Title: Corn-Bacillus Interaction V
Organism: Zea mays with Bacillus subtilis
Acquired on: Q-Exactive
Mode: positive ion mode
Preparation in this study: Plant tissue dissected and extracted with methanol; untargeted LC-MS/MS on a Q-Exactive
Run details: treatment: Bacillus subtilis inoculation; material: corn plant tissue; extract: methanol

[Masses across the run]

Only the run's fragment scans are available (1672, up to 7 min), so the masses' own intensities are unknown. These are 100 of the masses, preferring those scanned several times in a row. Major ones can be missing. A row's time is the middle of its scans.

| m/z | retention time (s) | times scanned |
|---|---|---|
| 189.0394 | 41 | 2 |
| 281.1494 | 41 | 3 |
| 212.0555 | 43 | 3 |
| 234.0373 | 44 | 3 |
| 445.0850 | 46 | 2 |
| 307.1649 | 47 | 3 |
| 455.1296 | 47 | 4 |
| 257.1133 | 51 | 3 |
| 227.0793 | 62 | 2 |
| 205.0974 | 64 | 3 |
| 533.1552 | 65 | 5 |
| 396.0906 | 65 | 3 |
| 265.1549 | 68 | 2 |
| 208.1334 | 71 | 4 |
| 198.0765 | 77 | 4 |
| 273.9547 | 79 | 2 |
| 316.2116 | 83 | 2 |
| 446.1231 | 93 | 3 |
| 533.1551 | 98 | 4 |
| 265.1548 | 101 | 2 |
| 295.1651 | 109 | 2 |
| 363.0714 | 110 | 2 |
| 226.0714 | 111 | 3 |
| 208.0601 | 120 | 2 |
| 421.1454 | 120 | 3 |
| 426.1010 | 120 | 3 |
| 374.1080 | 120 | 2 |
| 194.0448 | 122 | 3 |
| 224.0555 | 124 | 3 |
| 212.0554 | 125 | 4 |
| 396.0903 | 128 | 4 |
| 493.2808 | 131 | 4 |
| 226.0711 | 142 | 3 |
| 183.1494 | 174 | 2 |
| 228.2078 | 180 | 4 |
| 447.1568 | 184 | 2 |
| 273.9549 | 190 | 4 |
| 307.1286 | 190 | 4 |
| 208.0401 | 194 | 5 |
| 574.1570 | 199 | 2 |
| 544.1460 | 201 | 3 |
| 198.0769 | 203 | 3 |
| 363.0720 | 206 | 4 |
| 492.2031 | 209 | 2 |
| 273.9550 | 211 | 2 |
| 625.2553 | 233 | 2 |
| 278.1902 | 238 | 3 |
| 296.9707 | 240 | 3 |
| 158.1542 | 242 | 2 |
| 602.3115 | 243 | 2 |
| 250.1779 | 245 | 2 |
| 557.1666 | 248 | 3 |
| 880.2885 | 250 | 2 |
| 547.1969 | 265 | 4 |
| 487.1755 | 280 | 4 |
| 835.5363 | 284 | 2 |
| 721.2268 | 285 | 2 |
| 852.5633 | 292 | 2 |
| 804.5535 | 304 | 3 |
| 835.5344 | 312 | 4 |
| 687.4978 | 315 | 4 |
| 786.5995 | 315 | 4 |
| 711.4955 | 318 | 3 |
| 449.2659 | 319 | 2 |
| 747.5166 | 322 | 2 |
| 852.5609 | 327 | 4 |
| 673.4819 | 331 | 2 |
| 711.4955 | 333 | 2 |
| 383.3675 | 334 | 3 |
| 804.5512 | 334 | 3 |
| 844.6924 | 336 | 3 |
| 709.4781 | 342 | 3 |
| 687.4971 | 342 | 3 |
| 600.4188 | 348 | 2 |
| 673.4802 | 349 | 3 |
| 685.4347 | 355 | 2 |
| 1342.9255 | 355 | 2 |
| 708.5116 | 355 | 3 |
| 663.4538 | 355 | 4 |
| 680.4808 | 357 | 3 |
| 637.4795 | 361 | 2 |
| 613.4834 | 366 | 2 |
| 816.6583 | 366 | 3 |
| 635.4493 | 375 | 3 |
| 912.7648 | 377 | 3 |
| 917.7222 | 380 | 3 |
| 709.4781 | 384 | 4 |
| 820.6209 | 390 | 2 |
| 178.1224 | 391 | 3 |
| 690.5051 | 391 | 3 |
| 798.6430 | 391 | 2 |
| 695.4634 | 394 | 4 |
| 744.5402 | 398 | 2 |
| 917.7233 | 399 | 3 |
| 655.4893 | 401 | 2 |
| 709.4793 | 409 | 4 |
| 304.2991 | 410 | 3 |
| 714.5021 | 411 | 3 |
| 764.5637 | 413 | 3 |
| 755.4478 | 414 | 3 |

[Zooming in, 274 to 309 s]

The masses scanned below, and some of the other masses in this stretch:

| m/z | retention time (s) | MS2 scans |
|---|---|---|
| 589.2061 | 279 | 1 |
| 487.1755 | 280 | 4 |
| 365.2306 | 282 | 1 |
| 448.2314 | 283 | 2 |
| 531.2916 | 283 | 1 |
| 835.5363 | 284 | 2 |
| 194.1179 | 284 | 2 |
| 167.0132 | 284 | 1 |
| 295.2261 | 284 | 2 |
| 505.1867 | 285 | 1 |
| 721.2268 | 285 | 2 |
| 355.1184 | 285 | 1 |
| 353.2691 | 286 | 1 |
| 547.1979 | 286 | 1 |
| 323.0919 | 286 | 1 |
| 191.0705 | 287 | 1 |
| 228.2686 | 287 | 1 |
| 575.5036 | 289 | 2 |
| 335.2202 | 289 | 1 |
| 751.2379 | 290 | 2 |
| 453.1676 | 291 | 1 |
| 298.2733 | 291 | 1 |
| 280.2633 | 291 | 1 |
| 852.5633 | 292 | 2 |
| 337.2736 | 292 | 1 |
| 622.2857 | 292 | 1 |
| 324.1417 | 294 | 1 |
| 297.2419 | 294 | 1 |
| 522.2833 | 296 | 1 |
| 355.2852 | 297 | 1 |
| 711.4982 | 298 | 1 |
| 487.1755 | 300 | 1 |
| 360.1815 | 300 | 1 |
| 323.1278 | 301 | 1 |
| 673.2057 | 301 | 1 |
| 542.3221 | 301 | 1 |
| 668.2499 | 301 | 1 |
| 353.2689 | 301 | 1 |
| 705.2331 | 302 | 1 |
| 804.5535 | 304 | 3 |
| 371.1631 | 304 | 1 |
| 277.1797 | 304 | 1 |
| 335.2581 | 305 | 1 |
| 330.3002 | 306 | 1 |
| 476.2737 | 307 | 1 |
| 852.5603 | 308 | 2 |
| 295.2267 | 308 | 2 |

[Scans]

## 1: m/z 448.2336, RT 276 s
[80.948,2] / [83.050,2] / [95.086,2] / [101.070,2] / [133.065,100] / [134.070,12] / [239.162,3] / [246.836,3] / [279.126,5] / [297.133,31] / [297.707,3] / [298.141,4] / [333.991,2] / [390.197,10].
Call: Likely formula C24H30O7 ([M+NH4]+, ion C24H34NO7+). Estimated probability 0.89.
Fragment ions:
  297.133 C15H21O6+
  133.065 C9H9O+

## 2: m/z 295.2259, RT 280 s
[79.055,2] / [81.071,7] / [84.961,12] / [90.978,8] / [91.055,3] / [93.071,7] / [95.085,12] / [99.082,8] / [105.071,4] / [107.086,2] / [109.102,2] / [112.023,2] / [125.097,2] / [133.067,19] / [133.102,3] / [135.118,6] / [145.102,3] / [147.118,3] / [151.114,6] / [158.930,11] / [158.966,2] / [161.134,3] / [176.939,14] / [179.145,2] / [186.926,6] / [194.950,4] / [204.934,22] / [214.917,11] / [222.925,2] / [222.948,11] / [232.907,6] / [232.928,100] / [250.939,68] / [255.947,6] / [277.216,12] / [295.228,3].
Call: Ion formula probably C18H31O3+. This scan alone may not settle the call. Some main peaks are unassigned, so the spectrum may be mixed.

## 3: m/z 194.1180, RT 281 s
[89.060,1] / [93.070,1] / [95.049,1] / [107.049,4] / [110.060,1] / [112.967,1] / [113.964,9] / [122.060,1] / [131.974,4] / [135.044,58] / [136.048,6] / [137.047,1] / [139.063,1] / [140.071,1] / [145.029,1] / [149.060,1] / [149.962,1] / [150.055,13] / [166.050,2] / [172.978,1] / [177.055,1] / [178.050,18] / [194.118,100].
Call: Likely formula C11H15NO2 ([M+H]+, ion C11H16NO2+). Estimated probability 0.74.
Fragment ions:
  194.118 precursor
  150.055 C8H8NO2+ loss of C3H8
  135.044 C8H7O2+ loss of C3H9N
  107.049 C7H7O+ loss of C4H9NO

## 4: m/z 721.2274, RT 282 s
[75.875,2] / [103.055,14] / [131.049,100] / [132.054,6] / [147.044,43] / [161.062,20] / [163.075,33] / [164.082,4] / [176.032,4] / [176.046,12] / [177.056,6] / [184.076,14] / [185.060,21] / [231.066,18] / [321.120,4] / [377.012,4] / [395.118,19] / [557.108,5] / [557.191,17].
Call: Tentatively Dadahol A, COc1cc(C(O)C(COC(=O)C=Cc2ccc(O)cc2)Oc2c(OC)cc(C=CCOC(=O)C=Cc3ccc(O)cc3)cc2OC)ccc1O (C39H38O12, [M+Na]+). This scan alone may not settle the call. Estimated probability 0.59.
Possible structures for C39H38O12 [M+Na]+ (probability):
  Dadahol A, COc1cc(C(O)C(COC(=O)C=Cc2ccc(O)cc2)Oc2c(OC)cc(C=CCOC(=O)C=Cc3ccc(O)cc3)cc2OC)ccc1O, p=0.59
  something else, p=0.41
Fragment ions:
  377.012 C14H10NaO11+
  231.066 C13H11O4+
  185.060 C12H9O2+
  176.046 C10H8O3+•
  163.075 C10H11O2+
  147.044 C9H7O2+
  131.049 C9H7O+
  103.055 C8H7+

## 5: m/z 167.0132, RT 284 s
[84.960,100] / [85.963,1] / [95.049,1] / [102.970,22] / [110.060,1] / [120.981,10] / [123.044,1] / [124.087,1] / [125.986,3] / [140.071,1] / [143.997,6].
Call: Likely inorganic or metal-containing ion. Estimated probability 0.80.

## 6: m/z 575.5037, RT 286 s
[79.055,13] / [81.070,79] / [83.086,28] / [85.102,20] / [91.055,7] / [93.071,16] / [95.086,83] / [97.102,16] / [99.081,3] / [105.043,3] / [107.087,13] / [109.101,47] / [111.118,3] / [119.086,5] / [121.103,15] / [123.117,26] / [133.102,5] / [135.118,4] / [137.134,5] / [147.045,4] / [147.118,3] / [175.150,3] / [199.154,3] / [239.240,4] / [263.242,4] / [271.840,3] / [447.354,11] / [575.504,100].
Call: Ion formula probably C37H67O4+. The call may need more than this one scan. Estimated probability 0.72.
Fragment ions:
  575.504 precursor
  123.117 C9H15+
  119.086 C9H11+
  109.101 C8H13+
  95.086 C7H11+
  93.071 C7H9+
  91.055 C7H7+
  85.102 C6H13+
  83.086 C6H11+
  81.070 C6H9+
  79.055 C6H7+

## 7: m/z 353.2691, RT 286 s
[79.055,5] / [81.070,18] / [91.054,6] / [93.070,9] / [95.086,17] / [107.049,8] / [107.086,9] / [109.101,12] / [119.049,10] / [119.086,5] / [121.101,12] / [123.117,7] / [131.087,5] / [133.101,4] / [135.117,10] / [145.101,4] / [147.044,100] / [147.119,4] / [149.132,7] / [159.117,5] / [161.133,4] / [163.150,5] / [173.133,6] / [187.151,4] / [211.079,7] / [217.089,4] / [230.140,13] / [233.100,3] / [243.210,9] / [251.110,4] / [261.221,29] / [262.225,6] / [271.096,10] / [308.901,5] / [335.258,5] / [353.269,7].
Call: Likely formula C21H36O4 ([M+H]+, ion C21H37O4+). Estimated probability 0.94.
Fragment ions:
  353.269 precursor
  335.258 C21H35O3+ loss of H2O
  261.221 C18H29O+ loss of C3H8O3
  243.210 C18H27+
  173.133 C13H17+
  161.133 C12H17+
  159.117 C12H15+
  149.132 C11H17+
  147.044 C9H7O2+
  145.101 C11H13+
  135.117 C10H15+
  133.101 C10H13+
  123.117 C9H15+
  121.101 C9H13+
  119.086 C9H11+
  119.049 C8H7O+
  109.101 C8H13+
  107.086 C8H11+
  107.049 C7H7O+
  95.086 C7H11+
  93.070 C7H9+
  91.054 C7H7+
  81.070 C6H9+
  79.055 C6H7+

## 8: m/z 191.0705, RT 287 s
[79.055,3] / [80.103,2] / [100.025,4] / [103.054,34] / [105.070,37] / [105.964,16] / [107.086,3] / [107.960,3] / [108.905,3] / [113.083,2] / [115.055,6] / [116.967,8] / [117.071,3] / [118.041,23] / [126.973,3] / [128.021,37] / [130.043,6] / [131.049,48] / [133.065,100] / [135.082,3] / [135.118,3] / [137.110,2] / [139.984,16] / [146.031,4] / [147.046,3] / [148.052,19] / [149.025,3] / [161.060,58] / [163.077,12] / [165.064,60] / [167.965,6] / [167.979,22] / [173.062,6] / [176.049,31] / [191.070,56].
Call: Composition C11H11O3+; not identified further. Estimated probability 0.99.
Fragment ions:
  191.070 precursor
  161.060 C10H9O2+ loss of CH2O
  148.052 C9H8O2+•
  133.065 C9H9O+ loss of C2H2O2
  131.049 C9H7O+ loss of C2H4O2
  118.041 C8H6O+•
  105.070 C8H9+ loss of C3H2O3
  103.054 C8H7+ loss of C3H4O3

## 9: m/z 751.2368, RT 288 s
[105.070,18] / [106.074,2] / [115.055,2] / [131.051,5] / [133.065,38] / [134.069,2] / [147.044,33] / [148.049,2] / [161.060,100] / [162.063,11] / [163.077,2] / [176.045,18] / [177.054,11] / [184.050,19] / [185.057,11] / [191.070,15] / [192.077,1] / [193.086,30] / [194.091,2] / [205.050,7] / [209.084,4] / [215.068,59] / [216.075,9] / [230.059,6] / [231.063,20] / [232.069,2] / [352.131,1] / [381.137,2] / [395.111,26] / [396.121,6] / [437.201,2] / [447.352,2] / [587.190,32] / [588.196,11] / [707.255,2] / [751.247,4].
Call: Likely formula C40H40O13 ([M+Na]+, ion C40H40NaO13+). Estimated probability 0.94.
Fragment ions:
  231.063 C11H12NaO4+
  215.068 C11H12NaO3+
  205.050 C11H9O4+
  193.086 C11H13O3+
  191.070 C11H11O3+
  185.057 C10H10NaO2+
  184.050 C10H9NaO2+•
  177.054 C10H9O3+
  176.045 C8H9NaO3+•
  161.060 C10H9O2+
  147.044 C9H7O2+
  133.065 C9H9O+
  105.070 C8H9+

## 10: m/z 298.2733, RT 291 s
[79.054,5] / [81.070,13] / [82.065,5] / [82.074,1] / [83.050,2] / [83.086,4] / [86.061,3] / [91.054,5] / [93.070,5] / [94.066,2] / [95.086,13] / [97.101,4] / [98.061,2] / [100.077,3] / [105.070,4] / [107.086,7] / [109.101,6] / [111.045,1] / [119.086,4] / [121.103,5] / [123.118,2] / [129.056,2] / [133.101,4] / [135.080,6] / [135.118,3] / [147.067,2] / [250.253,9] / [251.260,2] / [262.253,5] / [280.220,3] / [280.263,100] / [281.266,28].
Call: Tentatively the lipid SPB 18:2;O2 (C18H35NO2, [M+H]+). Estimated probability 0.60.
Fragment ions:
  280.263 C18H34NO+ loss of H2O
  262.253 C18H32N+ loss of 2 H2O
  250.253 C17H32N+ loss of CH4O2
  135.080 C9H11O+
  109.101 C8H13+
  107.086 C8H11+
  95.086 C7H11+
  93.070 C7H9+
  91.054 C7H7+
  83.086 C6H11+
  82.065 C5H8N+
  81.070 C6H9+
  79.054 C6H7+

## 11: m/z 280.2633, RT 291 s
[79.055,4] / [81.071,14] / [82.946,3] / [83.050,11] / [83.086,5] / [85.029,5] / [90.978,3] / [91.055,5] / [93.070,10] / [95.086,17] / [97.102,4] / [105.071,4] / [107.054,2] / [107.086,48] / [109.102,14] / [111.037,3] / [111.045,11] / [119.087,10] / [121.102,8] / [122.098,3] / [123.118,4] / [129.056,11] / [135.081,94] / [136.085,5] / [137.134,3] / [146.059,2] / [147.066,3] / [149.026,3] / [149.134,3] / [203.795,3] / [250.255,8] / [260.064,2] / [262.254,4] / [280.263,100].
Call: Elutes with scan 10, and the two masses fit one molecule, C18H35NO2, as [M+H]+ there and [M+H-H2O]+ here. So this ion is probably C18H34NO+.
Fragment ions:
  280.263 precursor
  262.254 C18H32N+ loss of H2O
  135.081 C9H11O+
  121.102 C9H13+
  107.086 C8H11+
  95.086 C7H11+
  93.070 C7H9+
  91.055 C7H7+
  83.086 C6H11+
  83.050 C5H7O+
  81.071 C6H9+
  79.055 C6H7+

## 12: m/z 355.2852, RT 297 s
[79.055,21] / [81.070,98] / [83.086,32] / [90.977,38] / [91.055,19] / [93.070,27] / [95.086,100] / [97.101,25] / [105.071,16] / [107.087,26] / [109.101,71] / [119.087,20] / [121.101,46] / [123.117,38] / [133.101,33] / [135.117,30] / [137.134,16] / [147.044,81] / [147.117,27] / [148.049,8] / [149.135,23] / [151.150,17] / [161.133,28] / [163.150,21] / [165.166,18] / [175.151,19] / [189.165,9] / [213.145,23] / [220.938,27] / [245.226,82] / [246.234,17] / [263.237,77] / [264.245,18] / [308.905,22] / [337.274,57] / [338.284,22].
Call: Level 3: C21H38O4 | [M+H]+ | MG 18:2 or isomer.
Fragment ions:
  337.274 C21H37O3+ loss of H2O
  263.237 C18H31O+ loss of C3H8O3
  245.226 C18H29+
  161.133 C12H17+
  147.117 C11H15+
  135.117 C10H15+
  133.101 C10H13+
  123.117 C9H15+
  121.101 C9H13+
  109.101 C8H13+
  97.101 C7H13+
  95.086 C7H11+
  93.070 C7H9+
  83.086 C6H11+
  81.070 C6H9+
  79.055 C6H7+

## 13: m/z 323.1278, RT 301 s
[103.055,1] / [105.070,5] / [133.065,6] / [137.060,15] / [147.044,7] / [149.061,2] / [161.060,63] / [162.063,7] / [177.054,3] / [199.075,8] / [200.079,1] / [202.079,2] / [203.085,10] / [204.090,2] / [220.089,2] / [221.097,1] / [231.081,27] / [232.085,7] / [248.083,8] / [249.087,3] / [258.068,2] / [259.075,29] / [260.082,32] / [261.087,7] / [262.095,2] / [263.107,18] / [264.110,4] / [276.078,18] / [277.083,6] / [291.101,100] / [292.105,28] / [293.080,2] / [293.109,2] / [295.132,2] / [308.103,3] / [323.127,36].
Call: Composition C20H19O4+; not identified further. Estimated probability 1.00.
Fragment ions:
  323.127 precursor
  291.101 C19H15O3+ loss of CH4O
  276.078 C18H12O3+•
  263.107 C18H15O2+ loss of C2H4O2
  260.082 C18H12O2+•
  259.075 C18H11O2+
  231.081 C17H11O+ loss of C3H8O3
  203.085 C16H11+
  199.075 C13H11O2+
  161.060 C10H9O2+
  147.044 C9H7O2+
  137.060 C8H9O2+
  133.065 C9H9O+
  105.070 C8H9+

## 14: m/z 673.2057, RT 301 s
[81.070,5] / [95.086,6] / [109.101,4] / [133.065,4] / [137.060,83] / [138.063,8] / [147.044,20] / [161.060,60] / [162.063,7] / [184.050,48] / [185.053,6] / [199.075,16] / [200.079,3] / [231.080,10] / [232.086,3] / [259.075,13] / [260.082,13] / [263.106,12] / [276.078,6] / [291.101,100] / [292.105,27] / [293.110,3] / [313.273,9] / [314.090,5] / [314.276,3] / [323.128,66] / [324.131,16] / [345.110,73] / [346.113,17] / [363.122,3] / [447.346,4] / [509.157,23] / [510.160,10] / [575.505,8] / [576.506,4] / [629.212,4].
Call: Likely formula C38H34O10 ([M+Na]+, ion C38H34NaO10+). Estimated probability 0.98.
Possible structures for C38H34O10 [M+Na]+ (probability):
  COc1cc(C2Oc3c(OC)cc(C=CCOC(=O)C=Cc4ccc(O)cc4)cc3C2COC(=O)C=Cc2ccc(O)cc2)ccc1O (in silico), p=0.11
  COc1cc(C2Oc3c(ccc(C=CCOC(=O)C=Cc4ccc(O)cc4)c3OC)C2COC(=O)C=Cc2ccc(O)cc2)ccc1O (in silico), p=0.03
  something else, p=0.86
Fragment ions:
  629.212 C37H34NaO8+ loss of CO2
  509.157 C29H26NaO7+
  345.110 C20H18NaO4+
  323.128 C20H19O4+
  291.101 C19H15O3+
  263.106 C18H15O2+
  259.075 C18H11O2+
  231.080 C17H11O+
  199.075 C13H11O2+
  184.050 C10H9NaO2+•
  161.060 C10H9O2+
  147.044 C9H7O2+
  137.060 C8H9O2+
  95.086 C7H11+
  81.070 C6H9+

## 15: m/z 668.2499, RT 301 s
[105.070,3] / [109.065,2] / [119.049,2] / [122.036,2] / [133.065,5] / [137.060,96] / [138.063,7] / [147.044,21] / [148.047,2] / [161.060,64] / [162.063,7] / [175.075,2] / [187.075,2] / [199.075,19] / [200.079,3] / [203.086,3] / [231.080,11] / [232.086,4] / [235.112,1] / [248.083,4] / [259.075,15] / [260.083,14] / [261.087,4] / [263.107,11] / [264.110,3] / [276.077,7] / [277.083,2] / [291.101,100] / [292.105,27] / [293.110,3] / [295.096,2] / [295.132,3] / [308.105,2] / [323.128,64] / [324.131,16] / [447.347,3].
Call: Comes out with scan 14, and the two masses fit one molecule, C38H34O10, as [M+Na]+ there and [M+NH4]+ here. That would make the ion C38H38NO10+.
Possible structures for C38H34O10 [M+NH4]+ (probability):
  COc1cc(C2Oc3c(OC)cc(C=CCOC(=O)C=Cc4ccc(O)cc4)cc3C2COC(=O)C=Cc2ccc(O)cc2)ccc1O (in silico), p=0.16
  COc1cc(C2Oc3c(ccc(C=CCOC(=O)C=Cc4ccc(O)cc4)c3OC)C2COC(=O)C=Cc2ccc(O)cc2)ccc1O (in silico), p=0.03
  something else, p=0.81
Fragment ions:
  323.128 C20H19O4+
  291.101 C19H15O3+
  263.107 C18H15O2+
  260.083 C18H12O2+•
  259.075 C18H11O2+
  231.080 C17H11O+
  199.075 C13H11O2+
  161.060 C10H9O2+
  147.044 C9H7O2+
  137.060 C8H9O2+
  133.065 C9H9O+

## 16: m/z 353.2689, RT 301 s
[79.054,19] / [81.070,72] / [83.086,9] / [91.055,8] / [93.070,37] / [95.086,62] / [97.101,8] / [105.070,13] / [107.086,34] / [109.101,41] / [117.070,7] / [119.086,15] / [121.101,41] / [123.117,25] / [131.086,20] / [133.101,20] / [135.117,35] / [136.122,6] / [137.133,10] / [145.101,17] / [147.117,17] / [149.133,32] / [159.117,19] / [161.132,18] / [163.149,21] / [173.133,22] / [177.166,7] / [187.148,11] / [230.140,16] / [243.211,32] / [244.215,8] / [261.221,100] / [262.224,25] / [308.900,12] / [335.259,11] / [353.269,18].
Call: Composition C21H37O4+; not identified further. Estimated probability 1.00.
Fragment ions:
  353.269 precursor
  335.259 C21H35O3+ loss of H2O
  261.221 C18H29O+ loss of C3H8O3
  243.211 C18H27+
  187.148 C14H19+
  173.133 C13H17+
  163.149 C12H19+
  161.132 C12H17+
  159.117 C12H15+
  149.133 C11H17+
  147.117 C11H15+
  145.101 C11H13+
  137.133 C10H17+
  135.117 C10H15+
  133.101 C10H13+
  131.086 C10H11+
  123.117 C9H15+
  121.101 C9H13+
  119.086 C9H11+
  117.070 C9H9+
  109.101 C8H13+
  107.086 C8H11+
  105.070 C8H9+
  97.101 C7H13+
  95.086 C7H11+
  93.070 C7H9+
  91.055 C7H7+
  83.086 C6H11+
  81.070 C6H9+
  79.054 C6H7+

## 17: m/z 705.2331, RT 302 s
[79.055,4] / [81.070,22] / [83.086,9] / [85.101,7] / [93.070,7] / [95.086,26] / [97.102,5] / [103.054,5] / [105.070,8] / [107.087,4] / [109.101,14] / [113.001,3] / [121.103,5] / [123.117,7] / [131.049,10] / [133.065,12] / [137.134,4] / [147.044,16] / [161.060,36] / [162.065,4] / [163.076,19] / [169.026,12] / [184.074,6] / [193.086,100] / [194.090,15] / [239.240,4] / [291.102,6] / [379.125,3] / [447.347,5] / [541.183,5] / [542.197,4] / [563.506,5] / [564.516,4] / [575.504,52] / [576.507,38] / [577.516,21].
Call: Likely formula C39H38O11 ([M+Na]+, ion C39H38NaO11+). Estimated probability 0.91.
Fragment ions:
  541.183 C30H30NaO8+
  291.102 C19H15O3+
  193.086 C11H13O3+
  169.026 C9H6NaO2+
  163.076 C10H11O2+
  161.060 C10H9O2+
  147.044 C9H7O2+
  133.065 C9H9O+
  131.049 C9H7O+
  123.117 C9H15+
  109.101 C8H13+
  105.070 C8H9+
  103.054 C8H7+
  97.102 C7H13+
  95.086 C7H11+
  93.070 C7H9+
  85.101 C6H13+
  83.086 C6H11+
  81.070 C6H9+
  79.055 C6H7+

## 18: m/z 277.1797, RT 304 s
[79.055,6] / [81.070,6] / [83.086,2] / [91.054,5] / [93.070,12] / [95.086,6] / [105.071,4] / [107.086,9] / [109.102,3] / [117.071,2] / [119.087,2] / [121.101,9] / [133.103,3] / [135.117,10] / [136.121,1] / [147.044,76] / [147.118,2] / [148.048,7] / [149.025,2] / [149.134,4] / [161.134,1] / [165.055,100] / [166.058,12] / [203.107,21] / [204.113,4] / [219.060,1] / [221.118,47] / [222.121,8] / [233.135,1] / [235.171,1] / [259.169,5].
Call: Composition C17H25O3+; not identified further. Estimated probability 1.00.
Fragment ions:
  259.169 C17H23O2+ loss of H2O
  221.118 C13H17O3+ loss of C4H8
  203.107 C13H15O2+ loss of C4H10O
  165.055 C9H9O3+
  147.044 C9H7O2+
  135.117 C10H15+
  121.101 C9H13+
  107.086 C8H11+
  95.086 C7H11+
  93.070 C7H9+
  91.054 C7H7+
  81.070 C6H9+
  79.055 C6H7+

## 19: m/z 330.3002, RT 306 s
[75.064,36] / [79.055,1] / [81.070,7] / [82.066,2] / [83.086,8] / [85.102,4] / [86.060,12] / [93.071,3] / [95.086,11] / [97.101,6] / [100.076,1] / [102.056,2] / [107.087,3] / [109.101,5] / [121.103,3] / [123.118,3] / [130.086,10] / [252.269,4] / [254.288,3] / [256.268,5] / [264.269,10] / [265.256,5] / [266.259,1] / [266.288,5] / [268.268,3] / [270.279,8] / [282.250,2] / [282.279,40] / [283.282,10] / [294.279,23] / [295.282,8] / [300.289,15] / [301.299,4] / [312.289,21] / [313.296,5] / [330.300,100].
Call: Composition C19H40NO3+; not identified further. Estimated probability 0.99.
Fragment ions:
  330.300 precursor
  312.289 C19H38NO2+ loss of H2O
  300.289 C18H38NO2+ loss of CH2O
  294.279 C19H36NO+ loss of 2 H2O
  282.279 C18H36NO+ loss of CH4O2
  270.279 C17H36NO+ loss of C2H4O2
  264.269 C18H34N+
  252.269 C17H34N+ loss of C2H6O3
  130.086 C6H12NO2+
  109.101 C8H13+
  102.056 C4H8NO2+
  97.101 C7H13+
  95.086 C7H11+
  93.071 C7H9+
  86.060 C4H8NO+
  85.102 C6H13+
  83.086 C6H11+
  82.066 C5H8N+
  81.070 C6H9+

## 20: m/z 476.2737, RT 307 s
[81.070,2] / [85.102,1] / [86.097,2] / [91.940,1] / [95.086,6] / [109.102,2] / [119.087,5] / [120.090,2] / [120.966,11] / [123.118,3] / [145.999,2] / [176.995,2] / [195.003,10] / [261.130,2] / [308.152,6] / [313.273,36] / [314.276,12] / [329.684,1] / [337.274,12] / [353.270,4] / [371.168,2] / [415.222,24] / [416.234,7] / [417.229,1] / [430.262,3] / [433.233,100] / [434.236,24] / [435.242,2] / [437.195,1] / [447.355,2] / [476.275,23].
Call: [M+Na]+ of LPE 16:0, C21H44NO7P. Estimated probability 0.90.
Fragment ions:
  476.275 precursor
  433.233 C19H39NaO7P+ loss of C2H5N
  415.222 C19H37NaO6P+ loss of C2H7NO
  313.273 C19H37O3+
  195.003 C3H9NaO6P+
  95.086 C7H11+

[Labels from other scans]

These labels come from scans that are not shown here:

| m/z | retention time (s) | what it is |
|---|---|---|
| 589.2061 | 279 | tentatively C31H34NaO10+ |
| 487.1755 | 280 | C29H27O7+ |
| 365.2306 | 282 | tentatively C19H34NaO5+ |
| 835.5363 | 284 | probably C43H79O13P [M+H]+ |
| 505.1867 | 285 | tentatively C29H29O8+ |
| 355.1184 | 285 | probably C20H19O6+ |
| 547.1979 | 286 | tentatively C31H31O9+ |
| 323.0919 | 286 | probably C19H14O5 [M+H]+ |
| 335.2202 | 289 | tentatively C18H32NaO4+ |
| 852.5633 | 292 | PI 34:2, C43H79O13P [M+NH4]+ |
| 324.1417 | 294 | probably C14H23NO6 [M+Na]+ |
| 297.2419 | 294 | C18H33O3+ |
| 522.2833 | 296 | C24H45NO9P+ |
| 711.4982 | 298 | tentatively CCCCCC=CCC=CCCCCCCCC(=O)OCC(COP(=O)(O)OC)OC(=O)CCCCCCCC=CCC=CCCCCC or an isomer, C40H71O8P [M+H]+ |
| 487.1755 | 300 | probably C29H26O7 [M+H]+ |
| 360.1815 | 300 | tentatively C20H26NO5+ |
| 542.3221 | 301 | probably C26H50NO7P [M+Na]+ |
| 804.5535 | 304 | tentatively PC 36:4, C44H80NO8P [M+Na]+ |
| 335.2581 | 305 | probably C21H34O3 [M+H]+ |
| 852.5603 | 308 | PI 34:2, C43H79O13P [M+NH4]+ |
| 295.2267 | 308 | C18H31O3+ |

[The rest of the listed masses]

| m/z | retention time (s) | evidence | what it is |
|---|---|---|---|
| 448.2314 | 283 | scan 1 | probably C24H30O7 [M+NH4]+ |
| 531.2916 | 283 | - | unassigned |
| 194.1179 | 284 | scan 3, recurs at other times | probably C11H15NO2 [M+H]+ (perhaps background, or a peak's tail) |
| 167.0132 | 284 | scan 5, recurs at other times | probably an inorganic or metal-containing ion (perhaps background, or a peak's tail) |
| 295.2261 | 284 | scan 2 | tentatively C18H31O3+ (the spectrum may be mixed) |
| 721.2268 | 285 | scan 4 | tentatively Dadahol A, C39H38O12 [M+Na]+ |
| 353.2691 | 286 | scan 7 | probably C21H36O4 [M+H]+ |
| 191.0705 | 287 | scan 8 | C11H11O3+ |
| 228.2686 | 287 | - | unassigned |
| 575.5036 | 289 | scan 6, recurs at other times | tentatively C37H67O4+ (perhaps background, or a peak's tail) |
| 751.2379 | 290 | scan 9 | probably C40H40O13 [M+Na]+ |
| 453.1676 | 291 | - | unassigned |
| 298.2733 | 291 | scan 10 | tentatively SPB 18:2;O2, C18H35NO2 [M+H]+ |
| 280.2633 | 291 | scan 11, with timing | probably [M+H-H2O]+ of the molecule that gives 298.2733 (tentatively SPB 18:2;O2) |
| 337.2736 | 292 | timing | probably [M+H-H2O]+ of the molecule that gives 355.2852 (tentatively MG 18:2 or an isomer) |
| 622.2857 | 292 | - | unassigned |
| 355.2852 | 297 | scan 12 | tentatively MG 18:2 or an isomer, C21H38O4 [M+H]+ |
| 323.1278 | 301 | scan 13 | C20H19O4+ |
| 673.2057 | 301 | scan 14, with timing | probably [M+Na]+ of the molecule that gives 668.2499 (C38H34O10) |
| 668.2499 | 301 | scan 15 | probably C38H34O10 [M+NH4]+ |
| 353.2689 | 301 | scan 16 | C21H37O4+ |
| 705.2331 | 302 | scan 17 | probably C39H38O11 [M+Na]+ |
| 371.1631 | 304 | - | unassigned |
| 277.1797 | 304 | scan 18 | C17H25O3+ |
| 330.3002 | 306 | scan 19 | C19H40NO3+ |
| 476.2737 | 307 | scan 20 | LPE 16:0, C21H44NO7P [M+Na]+ |

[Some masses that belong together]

- At 291 s, 2 masses probably come from one molecule, tentatively SPB 18:2;O2 (C18H35NO2): 298.2733 [M+H]+ and 280.2633 [M+H-H2O]+.
- At 297 s, 2 masses probably come from one molecule, tentatively MG 18:2 or an isomer (C21H38O4): 355.2852 [M+H]+ and 337.2736 [M+H-H2O]+.
- At 301 s, 2 masses probably come from one molecule, C38H34O10: 668.2499 [M+NH4]+ and 673.2057 [M+Na]+.